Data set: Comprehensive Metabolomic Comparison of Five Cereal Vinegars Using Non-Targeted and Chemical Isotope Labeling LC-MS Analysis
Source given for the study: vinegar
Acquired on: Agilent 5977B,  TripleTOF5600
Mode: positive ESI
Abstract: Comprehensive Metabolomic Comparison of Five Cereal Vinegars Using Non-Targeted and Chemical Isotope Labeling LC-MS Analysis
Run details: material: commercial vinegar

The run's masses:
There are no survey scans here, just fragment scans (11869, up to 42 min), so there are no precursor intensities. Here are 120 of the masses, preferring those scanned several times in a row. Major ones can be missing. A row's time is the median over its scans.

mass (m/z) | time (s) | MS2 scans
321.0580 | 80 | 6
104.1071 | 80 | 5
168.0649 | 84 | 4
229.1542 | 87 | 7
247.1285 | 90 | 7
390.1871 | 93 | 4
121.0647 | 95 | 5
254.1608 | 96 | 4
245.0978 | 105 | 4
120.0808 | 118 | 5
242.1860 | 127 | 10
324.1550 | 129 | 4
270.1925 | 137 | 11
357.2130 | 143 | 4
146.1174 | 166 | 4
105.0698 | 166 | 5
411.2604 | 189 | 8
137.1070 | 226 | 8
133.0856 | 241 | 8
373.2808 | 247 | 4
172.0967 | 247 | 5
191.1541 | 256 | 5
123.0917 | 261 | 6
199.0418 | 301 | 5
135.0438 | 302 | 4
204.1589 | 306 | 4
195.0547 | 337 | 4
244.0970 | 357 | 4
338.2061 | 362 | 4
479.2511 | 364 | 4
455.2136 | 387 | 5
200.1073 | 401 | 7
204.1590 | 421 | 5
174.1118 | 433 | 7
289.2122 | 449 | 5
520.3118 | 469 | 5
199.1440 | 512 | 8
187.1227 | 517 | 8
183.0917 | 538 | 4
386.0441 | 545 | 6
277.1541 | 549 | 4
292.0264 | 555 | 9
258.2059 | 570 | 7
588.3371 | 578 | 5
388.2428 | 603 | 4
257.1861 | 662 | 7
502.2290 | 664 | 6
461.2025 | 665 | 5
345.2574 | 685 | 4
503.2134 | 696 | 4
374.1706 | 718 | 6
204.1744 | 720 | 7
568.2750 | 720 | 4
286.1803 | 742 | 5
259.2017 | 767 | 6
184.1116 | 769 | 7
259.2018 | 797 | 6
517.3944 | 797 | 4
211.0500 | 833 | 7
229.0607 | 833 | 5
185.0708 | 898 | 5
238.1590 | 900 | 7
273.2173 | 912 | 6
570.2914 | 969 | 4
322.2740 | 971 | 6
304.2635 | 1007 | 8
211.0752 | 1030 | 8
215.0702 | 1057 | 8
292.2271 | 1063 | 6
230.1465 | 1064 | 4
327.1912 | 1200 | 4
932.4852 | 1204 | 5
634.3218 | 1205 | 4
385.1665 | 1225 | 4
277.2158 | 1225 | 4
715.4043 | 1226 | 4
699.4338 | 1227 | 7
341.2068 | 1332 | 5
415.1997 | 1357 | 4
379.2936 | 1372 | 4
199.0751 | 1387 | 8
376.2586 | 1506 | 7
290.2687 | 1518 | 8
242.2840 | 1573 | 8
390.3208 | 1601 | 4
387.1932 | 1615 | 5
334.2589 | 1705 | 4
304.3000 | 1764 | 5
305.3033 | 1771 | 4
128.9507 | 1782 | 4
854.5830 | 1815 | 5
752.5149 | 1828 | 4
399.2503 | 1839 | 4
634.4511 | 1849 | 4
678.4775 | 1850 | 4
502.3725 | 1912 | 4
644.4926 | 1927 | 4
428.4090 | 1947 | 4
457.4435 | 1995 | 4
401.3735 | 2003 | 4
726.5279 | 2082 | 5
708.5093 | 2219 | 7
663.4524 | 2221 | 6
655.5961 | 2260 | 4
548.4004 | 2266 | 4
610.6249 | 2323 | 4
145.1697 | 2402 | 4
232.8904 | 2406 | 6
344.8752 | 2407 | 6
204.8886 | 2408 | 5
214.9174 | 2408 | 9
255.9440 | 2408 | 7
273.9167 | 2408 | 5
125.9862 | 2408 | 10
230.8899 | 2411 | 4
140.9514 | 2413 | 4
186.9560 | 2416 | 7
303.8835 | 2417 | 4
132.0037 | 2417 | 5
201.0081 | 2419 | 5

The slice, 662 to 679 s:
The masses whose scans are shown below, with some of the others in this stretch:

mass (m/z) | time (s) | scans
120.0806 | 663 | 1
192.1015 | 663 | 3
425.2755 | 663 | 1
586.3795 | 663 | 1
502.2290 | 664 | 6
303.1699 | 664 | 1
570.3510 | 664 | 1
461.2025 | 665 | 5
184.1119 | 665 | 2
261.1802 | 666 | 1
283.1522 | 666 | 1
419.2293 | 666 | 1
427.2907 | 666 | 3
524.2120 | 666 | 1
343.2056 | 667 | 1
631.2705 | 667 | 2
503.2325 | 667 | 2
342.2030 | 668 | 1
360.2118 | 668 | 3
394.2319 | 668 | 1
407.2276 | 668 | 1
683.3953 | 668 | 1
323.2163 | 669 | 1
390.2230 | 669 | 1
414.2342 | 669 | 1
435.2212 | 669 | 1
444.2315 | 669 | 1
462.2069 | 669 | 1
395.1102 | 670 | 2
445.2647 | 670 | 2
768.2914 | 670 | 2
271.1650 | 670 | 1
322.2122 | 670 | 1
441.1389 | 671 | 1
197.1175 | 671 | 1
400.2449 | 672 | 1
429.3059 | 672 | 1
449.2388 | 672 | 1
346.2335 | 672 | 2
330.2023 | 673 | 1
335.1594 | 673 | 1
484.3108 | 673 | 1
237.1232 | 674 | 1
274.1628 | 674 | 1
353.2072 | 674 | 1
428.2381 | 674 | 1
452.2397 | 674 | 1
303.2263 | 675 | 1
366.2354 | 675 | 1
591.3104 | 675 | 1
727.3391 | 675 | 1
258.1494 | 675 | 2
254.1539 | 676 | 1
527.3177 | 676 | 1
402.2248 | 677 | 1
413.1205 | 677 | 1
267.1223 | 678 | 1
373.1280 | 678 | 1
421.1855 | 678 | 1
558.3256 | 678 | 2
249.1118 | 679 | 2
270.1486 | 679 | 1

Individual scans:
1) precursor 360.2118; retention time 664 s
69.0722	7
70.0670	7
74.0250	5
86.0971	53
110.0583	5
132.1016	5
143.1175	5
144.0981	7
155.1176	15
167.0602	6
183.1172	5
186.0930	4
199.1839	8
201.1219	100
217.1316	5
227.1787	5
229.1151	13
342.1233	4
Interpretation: The ion is C16H30N3O6+.

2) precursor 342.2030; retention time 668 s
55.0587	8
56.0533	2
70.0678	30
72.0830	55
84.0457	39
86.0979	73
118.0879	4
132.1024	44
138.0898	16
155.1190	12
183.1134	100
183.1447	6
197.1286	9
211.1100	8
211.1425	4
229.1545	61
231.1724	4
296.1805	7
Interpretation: C16H28N3O5+; most likely C16H27N3O5 as [M+H]+. No structure assigned. Confidence 0.80.
Structure candidates for C16H27N3O5 [M+H]+, most likely first: CC(C)CC(NC(=O)C(NC(=O)C1CCC(=O)N1)C(C)C)C(=O)O (in silico), p=9%; CCC(C)C(NC(=O)C(NC(=O)C1CCC(=O)N1)C(C)C)C(=O)O (in silico), p=4%; none of these, p=87%
Assigned peaks: 229.1545 C11H21N2O3+ (C5H7NO2 lost); 197.1286 C10H17N2O2+ (C6H11NO3 lost); 183.1134 C9H15N2O2+ (C7H13NO3 lost); 155.1190 C8H15N2O+ (C8H13NO4 lost); 132.1024 C6H14NO2+; 84.0457 C4H6NO+

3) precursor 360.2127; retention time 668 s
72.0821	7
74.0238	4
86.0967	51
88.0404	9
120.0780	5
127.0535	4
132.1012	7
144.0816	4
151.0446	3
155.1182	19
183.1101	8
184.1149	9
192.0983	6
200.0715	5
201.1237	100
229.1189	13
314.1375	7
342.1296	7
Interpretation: Tentatively Asp-Ile-Ile, CCC(C)C(NC(=O)C(NC(=O)C(N)CC(=O)O)C(C)CC)C(=O)O or a related isomer (C16H29N3O6, [M+H]+). Confidence 0.50.
Assigned peaks: 229.1189 C10H17N2O4+ (C6H13NO2 lost); 201.1237 C9H17N2O3+ (C7H13NO3 lost); 192.0983 C6H14N3O4+ (C10H16O2 lost); 155.1182 C8H15N2O+; 132.1012 C6H14NO2+; 88.0404 C3H6NO2+; 86.0967 C5H12N+; 72.0821 C4H10N+

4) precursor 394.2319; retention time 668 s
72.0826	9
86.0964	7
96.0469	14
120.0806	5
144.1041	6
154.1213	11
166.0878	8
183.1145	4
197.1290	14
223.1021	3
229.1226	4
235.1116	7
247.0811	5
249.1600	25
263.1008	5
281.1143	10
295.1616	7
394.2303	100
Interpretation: By mass alone: 120.0806 C8H10N+, 86.0964 C5H12N+.

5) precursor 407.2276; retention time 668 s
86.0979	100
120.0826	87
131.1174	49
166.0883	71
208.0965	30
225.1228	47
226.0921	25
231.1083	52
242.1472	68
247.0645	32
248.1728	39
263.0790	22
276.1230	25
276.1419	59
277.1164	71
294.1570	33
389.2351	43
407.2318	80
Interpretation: Best ion formula, uncertain: C20H31N4O5+.

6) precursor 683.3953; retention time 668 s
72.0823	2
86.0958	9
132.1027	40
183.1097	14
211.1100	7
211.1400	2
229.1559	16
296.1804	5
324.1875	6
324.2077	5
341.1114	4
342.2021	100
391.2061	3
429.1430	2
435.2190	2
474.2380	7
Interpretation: Best ion formula, uncertain: C32H55N6O10+. This ion alone may not settle the call. Confidence 0.88.
Assigned peaks: 342.2021 C16H28N3O5+; 324.2077 C20H26N3O+; 324.1875 C11H26N5O6+; 229.1559 C11H21N2O3+; 183.1097 C4H15N4O4+; 132.1027 C6H14NO2+; 86.0958 C5H12N+

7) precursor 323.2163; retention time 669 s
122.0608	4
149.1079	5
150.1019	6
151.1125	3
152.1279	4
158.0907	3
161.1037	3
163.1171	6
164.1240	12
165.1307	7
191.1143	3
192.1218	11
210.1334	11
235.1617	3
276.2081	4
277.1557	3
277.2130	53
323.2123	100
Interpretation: Best ion formula, uncertain: C17H28N3O3+. The selected precursor is its M+1 isotope peak. Confidence 0.80.

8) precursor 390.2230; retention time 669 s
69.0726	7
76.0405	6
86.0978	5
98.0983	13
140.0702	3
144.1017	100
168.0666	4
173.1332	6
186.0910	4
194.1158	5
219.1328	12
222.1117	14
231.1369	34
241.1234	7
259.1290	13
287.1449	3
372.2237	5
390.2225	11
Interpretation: C17H32N3O7+; most likely C17H31N3O7 as [M+H]+. No structure assigned. Confidence 0.86.
Assigned peaks: 390.2225 C17H32N3O7+ precursor; 259.1290 C11H19N2O5+ (C6H13NO2 lost); 241.1234 C16H17O2+; 231.1369 C15H19O2+; 219.1328 C9H19N2O4+ (C8H13NO3 lost); 173.1332 C13H17+; 144.1017 C7H14NO2+; 76.0405 C2H6NO2+

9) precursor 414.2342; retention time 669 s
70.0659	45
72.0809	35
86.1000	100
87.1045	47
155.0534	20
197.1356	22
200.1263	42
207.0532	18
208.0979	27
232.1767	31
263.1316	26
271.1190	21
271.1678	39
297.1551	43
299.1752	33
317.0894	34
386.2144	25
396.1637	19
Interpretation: By mass alone: 72.0809 C4H10N+, 70.0659 C4H8N+.

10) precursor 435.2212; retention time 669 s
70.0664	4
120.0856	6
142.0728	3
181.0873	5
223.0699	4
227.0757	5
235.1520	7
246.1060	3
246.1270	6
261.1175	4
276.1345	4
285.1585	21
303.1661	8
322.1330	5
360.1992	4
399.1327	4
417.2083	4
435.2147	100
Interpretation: Formula candidates: C19H32N4NaO6+ 0.08. By mass alone: 70.0664 C4H8N+.

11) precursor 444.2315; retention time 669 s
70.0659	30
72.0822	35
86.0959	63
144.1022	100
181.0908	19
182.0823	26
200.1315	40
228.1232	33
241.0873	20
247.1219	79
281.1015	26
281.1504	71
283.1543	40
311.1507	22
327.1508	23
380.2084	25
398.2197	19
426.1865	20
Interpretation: By mass alone: 86.0959 C5H12N+, 70.0659 C4H8N+.

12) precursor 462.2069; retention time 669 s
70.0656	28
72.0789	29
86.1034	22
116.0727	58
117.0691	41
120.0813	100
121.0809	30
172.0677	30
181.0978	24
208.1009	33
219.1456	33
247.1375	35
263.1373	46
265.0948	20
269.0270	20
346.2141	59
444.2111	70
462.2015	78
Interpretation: By mass alone: 120.0813 C8H10N+, 70.0656 C4H8N+.

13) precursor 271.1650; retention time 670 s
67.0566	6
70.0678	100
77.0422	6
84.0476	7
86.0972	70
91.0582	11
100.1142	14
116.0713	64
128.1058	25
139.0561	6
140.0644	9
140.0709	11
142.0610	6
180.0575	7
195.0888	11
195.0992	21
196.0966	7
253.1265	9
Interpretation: C13H23N2O4+; most likely C13H22N2O4 as [M+H]+. No structure assigned. Confidence 0.79.
Structure candidates for C13H22N2O4 [M+H]+, most likely first: CC(=O)NC(CC(C)C)C(=O)N1CCCC1C(=O)O, p=13%; CCC(C)C(NC(C)=O)C(=O)N1CCCC1C(=O)O (in silico), p=3%; none of these, p=84%
Assigned peaks: 196.0966 C10H14NO3+ (C3H9NO lost); 140.0709 C7H10NO2+ (C6H13NO2 lost); 128.1058 C7H14NO+ (C6H9NO3 lost); 116.0713 C5H10NO2+ (C8H13NO2 lost); 86.0972 C5H12N+ (C8H11NO4 lost)

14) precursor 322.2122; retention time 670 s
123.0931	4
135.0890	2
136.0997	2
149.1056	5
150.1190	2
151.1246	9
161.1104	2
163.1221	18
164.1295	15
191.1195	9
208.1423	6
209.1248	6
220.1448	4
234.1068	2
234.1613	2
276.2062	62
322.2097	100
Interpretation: Formula candidates: C17H28N3O3+ 0.92. If right, neutral C17H27N3O3, [M+H]+. Assuming C17H28N3O3+: fragments: 276.2062 C16H26N3O+, 220.1448 C12H18N3O+, 191.1195 C11H15N2O+, 164.1295 C7H18NO3+, 163.1221 C10H15N2+. Precursor loses CH2O2 to 276.2062.

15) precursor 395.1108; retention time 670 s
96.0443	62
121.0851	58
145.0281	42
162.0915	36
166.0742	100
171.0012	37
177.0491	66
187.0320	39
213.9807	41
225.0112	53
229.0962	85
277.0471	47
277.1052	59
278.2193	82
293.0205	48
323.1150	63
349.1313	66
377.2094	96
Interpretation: By mass alone: 121.0851 C5H13O3+.

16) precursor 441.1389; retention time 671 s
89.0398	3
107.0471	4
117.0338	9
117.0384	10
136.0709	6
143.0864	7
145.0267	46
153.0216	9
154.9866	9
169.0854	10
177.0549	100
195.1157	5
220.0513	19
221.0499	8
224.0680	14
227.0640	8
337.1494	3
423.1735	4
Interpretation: Best ion formula, uncertain: C20H25O11+. Confidence 0.78.
Assigned peaks: 195.1157 C15H15+; 177.0549 C10H9O3+; 169.0854 C9H13O3+; 143.0864 C11H11+; 117.0338 C8H5O+

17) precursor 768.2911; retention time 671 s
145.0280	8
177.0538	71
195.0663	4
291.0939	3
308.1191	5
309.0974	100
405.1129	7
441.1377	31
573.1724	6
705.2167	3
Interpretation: C32H50NO20+; most likely C32H46O20 as [M+NH4]+. No structure assigned. Confidence 0.96. Likely class: Cinnamic acids and derivatives.
Assigned peaks: 441.1377 C20H25O11+; 405.1129 C27H17O4+; 309.0974 C15H17O7+; 177.0538 C10H9O3+; 145.0280 C9H5O2+

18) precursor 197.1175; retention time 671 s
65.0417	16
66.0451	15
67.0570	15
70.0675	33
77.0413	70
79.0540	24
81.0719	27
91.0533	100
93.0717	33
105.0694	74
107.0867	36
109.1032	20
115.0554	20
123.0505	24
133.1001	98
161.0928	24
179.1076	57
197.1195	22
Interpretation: Precursor loses H2O to 179.1076. By mass alone: 107.0867 C8H11+, 79.0540 C6H7+.

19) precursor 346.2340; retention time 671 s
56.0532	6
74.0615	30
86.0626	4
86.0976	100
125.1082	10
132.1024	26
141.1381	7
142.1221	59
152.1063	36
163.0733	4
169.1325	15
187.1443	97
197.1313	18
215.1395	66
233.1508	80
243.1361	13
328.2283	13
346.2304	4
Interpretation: C16H32N3O5+; most likely C16H31N3O5 as [M+H]+. No structure assigned. Confidence 0.96.
Structure candidates for C16H31N3O5 [M+H]+, most likely first: Thr-Ile-Ile, CCC(C)C(NC(=O)C(NC(=O)C(N)C(C)O)C(C)CC)C(=O)O, p=13%; Thr-Ile-Leu, CCC(C)C(NC(=O)C(N)C(C)O)C(=O)NC(CC(C)C)C(=O)O, p=7%; Thr-Leu-Ile, CCC(C)C(NC(=O)C(CC(C)C)NC(=O)C(N)C(C)O)C(=O)O, p=5%; none of these, p=75%
Assigned peaks: 346.2304 C16H32N3O5+ precursor; 233.1508 C10H21N2O4+ (C6H11NO lost); 215.1395 C10H19N2O3+ (C6H13NO2 lost); 197.1313 C15H17+; 187.1443 C9H19N2O2+ (C7H13NO3 lost); 169.1325 C9H17N2O+ (C7H15NO4 lost); 152.1063 C9H14NO+ (C7H18N2O4 lost); 142.1221 C8H16NO+; 141.1381 C8H17N2+; 132.1024 C6H14NO2+; 125.1082 C7H13N2+; 86.0976 C5H12N+

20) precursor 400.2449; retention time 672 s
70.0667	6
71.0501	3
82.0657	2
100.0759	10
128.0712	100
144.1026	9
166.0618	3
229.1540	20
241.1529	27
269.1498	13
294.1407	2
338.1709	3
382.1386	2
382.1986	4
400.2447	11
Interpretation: C19H34N3O6+; most likely C19H33N3O6 as [M+H]+. No structure assigned. Confidence 0.90.
Assigned peaks: 400.2447 C19H34N3O6+ precursor; 269.1498 C13H21N2O4+ (C6H13NO2 lost); 241.1529 C12H21N2O3+ (C7H13NO3 lost); 229.1540 C11H21N2O3+ (C8H13NO3 lost); 144.1026 C7H14NO2+; 128.0712 C6H10NO2+; 100.0759 C5H10NO+

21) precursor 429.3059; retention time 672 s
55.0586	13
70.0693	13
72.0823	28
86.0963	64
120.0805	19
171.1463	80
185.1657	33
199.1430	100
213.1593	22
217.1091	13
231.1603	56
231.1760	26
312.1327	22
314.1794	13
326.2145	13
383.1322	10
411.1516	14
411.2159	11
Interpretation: Best ion formula, uncertain: C21H41N4O5+. Confidence 0.54.
Assigned peaks: 231.1760 C16H23O+; 217.1091 C11H13N4O+; 213.1593 C11H21N2O2+; 199.1430 C10H19N2O2+; 185.1657 C10H21N2O+; 120.0805 C8H10N+; 86.0963 C5H12N+

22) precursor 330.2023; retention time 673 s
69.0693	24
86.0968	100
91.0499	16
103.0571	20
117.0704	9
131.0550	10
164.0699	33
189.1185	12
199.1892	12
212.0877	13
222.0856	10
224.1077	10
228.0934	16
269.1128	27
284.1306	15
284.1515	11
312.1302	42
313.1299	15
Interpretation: By mass alone: 117.0704 C9H9+, 86.0968 C5H12N+, 69.0693 C5H9+.

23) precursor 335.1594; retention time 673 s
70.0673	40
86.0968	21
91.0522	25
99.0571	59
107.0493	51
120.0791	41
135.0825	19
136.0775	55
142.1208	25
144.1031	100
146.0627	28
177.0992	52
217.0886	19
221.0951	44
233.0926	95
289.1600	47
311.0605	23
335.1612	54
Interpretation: Best ion formula, uncertain: C17H23N2O5+. Confidence 0.59.
Assigned peaks: 335.1612 C17H23N2O5+ precursor; 233.0926 C12H13N2O3+ (C5H10O2 lost); 221.0951 C16H13O+; 144.1031 C7H14NO2+ (C10H9NO3 lost); 107.0493 C7H7O+; 86.0968 C5H12N+

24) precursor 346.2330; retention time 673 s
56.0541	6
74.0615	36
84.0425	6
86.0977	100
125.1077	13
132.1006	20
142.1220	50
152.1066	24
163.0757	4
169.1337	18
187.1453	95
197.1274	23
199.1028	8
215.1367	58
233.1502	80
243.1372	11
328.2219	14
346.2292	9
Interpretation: C16H32N3O5+; most likely C16H31N3O5 as [M+H]+. No structure assigned. Confidence 0.95.
Structure candidates for C16H31N3O5 [M+H]+, most likely first: Thr-Ile-Ile, CCC(C)C(NC(=O)C(NC(=O)C(N)C(C)O)C(C)CC)C(=O)O, p=13%; Thr-Ile-Leu, CCC(C)C(NC(=O)C(N)C(C)O)C(=O)NC(CC(C)C)C(=O)O, p=7%; Thr-Leu-Ile, CCC(C)C(NC(=O)C(CC(C)C)NC(=O)C(N)C(C)O)C(=O)O, p=5%; none of these, p=75%
Assigned peaks: 328.2219 C16H30N3O4+ (H2O lost); 233.1502 C10H21N2O4+ (C6H11NO lost); 197.1274 C10H17N2O2+ (C6H15NO3 lost); 187.1453 C9H19N2O2+ (C7H13NO3 lost); 169.1337 C9H17N2O+ (C7H15NO4 lost); 163.0757 C10H11O2+; 152.1066 C9H14NO+ (C7H18N2O4 lost); 142.1220 C8H16NO+; 125.1077 C7H13N2+; 86.0977 C5H12N+

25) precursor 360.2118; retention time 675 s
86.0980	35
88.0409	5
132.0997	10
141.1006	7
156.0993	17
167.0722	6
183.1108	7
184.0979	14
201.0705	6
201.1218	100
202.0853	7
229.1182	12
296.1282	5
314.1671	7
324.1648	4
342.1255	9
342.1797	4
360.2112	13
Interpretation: The ion is C16H30N3O6+. This scan alone may not settle the call.

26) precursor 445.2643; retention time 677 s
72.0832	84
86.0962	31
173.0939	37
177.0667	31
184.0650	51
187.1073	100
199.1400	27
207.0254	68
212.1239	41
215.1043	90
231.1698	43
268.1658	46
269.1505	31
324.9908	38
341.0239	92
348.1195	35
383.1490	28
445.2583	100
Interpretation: Best ion formula, uncertain: C20H37N4O7+. This ion alone may not settle the call. Confidence 0.64.
Assigned peaks: 269.1505 C13H21N2O4+ (C7H16N2O3 lost); 268.1658 C13H22N3O3+ (C7H15NO4 lost); 231.1698 C11H23N2O3+; 215.1043 C9H15N2O4+; 212.1239 C6H18N3O5+; 207.0254 C5H7N2O7+; 187.1073 C8H15N2O3+; 177.0667 C9H9N2O2+; 86.0962 C5H12N+

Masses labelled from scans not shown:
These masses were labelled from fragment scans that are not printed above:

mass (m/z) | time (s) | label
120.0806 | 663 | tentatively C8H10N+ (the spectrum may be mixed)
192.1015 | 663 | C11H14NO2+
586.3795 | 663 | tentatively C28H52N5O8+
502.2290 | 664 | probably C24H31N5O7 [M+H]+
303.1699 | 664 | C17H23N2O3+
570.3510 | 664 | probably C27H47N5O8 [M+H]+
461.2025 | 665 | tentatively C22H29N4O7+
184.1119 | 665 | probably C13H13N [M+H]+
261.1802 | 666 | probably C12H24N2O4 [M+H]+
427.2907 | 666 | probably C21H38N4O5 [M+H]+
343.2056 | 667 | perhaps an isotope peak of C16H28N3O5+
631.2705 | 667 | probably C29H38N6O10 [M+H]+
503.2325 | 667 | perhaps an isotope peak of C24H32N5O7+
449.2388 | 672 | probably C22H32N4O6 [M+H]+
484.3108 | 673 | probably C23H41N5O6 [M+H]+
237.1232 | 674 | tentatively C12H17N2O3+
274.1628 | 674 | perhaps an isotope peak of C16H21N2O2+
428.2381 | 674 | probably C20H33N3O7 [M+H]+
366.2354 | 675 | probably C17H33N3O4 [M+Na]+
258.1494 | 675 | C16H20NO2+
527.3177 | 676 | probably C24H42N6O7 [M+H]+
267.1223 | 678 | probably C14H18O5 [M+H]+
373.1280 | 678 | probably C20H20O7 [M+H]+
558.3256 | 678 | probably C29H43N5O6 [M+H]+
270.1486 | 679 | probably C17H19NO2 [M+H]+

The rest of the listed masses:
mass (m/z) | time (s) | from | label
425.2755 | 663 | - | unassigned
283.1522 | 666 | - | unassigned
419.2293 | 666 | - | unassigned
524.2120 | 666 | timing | probably [M+Na]+ of the molecule that gives 502.2290 (C24H31N5O7)
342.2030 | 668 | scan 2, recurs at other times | probably C16H27N3O5 [M+H]+ (perhaps background, or a peak's tail)
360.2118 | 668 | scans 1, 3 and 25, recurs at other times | tentatively Asp-Ile-Ile or an isomer, C16H29N3O6 [M+H]+ (perhaps background, or a peak's tail)
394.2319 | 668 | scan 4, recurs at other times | unassigned (perhaps background, or a peak's tail)
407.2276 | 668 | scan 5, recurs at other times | tentatively C20H31N4O5+ (perhaps background, or a peak's tail)
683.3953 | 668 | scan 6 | tentatively C32H55N6O10+
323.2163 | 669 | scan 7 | perhaps an isotope peak of C17H28N3O3+
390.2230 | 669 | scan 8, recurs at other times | probably C17H31N3O7 [M+H]+ (perhaps background, or a peak's tail)
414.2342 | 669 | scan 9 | unassigned
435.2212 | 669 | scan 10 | unassigned
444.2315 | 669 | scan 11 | unassigned
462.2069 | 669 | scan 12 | unassigned
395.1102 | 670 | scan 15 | unassigned
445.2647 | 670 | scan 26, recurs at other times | tentatively C20H37N4O7+ (perhaps background, or a peak's tail)
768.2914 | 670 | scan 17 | probably C32H46O20 [M+NH4]+
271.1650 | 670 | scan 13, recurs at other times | probably C13H22N2O4 [M+H]+ (perhaps background, or a peak's tail)
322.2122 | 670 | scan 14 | unassigned
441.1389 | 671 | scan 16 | tentatively C20H25O11+
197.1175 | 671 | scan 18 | unassigned
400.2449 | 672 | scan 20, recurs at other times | probably C19H33N3O6 [M+H]+ (perhaps background, or a peak's tail)
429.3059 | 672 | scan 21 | tentatively C21H41N4O5+
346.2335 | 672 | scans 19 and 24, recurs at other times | probably C16H31N3O5 [M+H]+ (perhaps background, or a peak's tail)
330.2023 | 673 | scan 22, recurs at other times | unassigned (perhaps background, or a peak's tail)
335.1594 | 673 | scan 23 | tentatively C17H23N2O5+
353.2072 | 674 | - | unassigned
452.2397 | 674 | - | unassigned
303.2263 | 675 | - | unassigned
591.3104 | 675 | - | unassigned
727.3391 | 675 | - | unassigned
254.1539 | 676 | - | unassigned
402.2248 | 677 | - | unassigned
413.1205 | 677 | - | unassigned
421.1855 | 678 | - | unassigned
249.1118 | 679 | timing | probably [M+H-H2O]+ of the molecule that gives 267.1223 (C14H18O5)

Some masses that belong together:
- At 664 s, 2 masses probably come from one molecule, C24H31N5O7: 502.2290 [M+H]+ and 524.2120 [M+Na]+.
- At 678 s, 2 masses probably come from one molecule, C14H18O5: 267.1223 [M+H]+ and 249.1118 [M+H-H2O]+.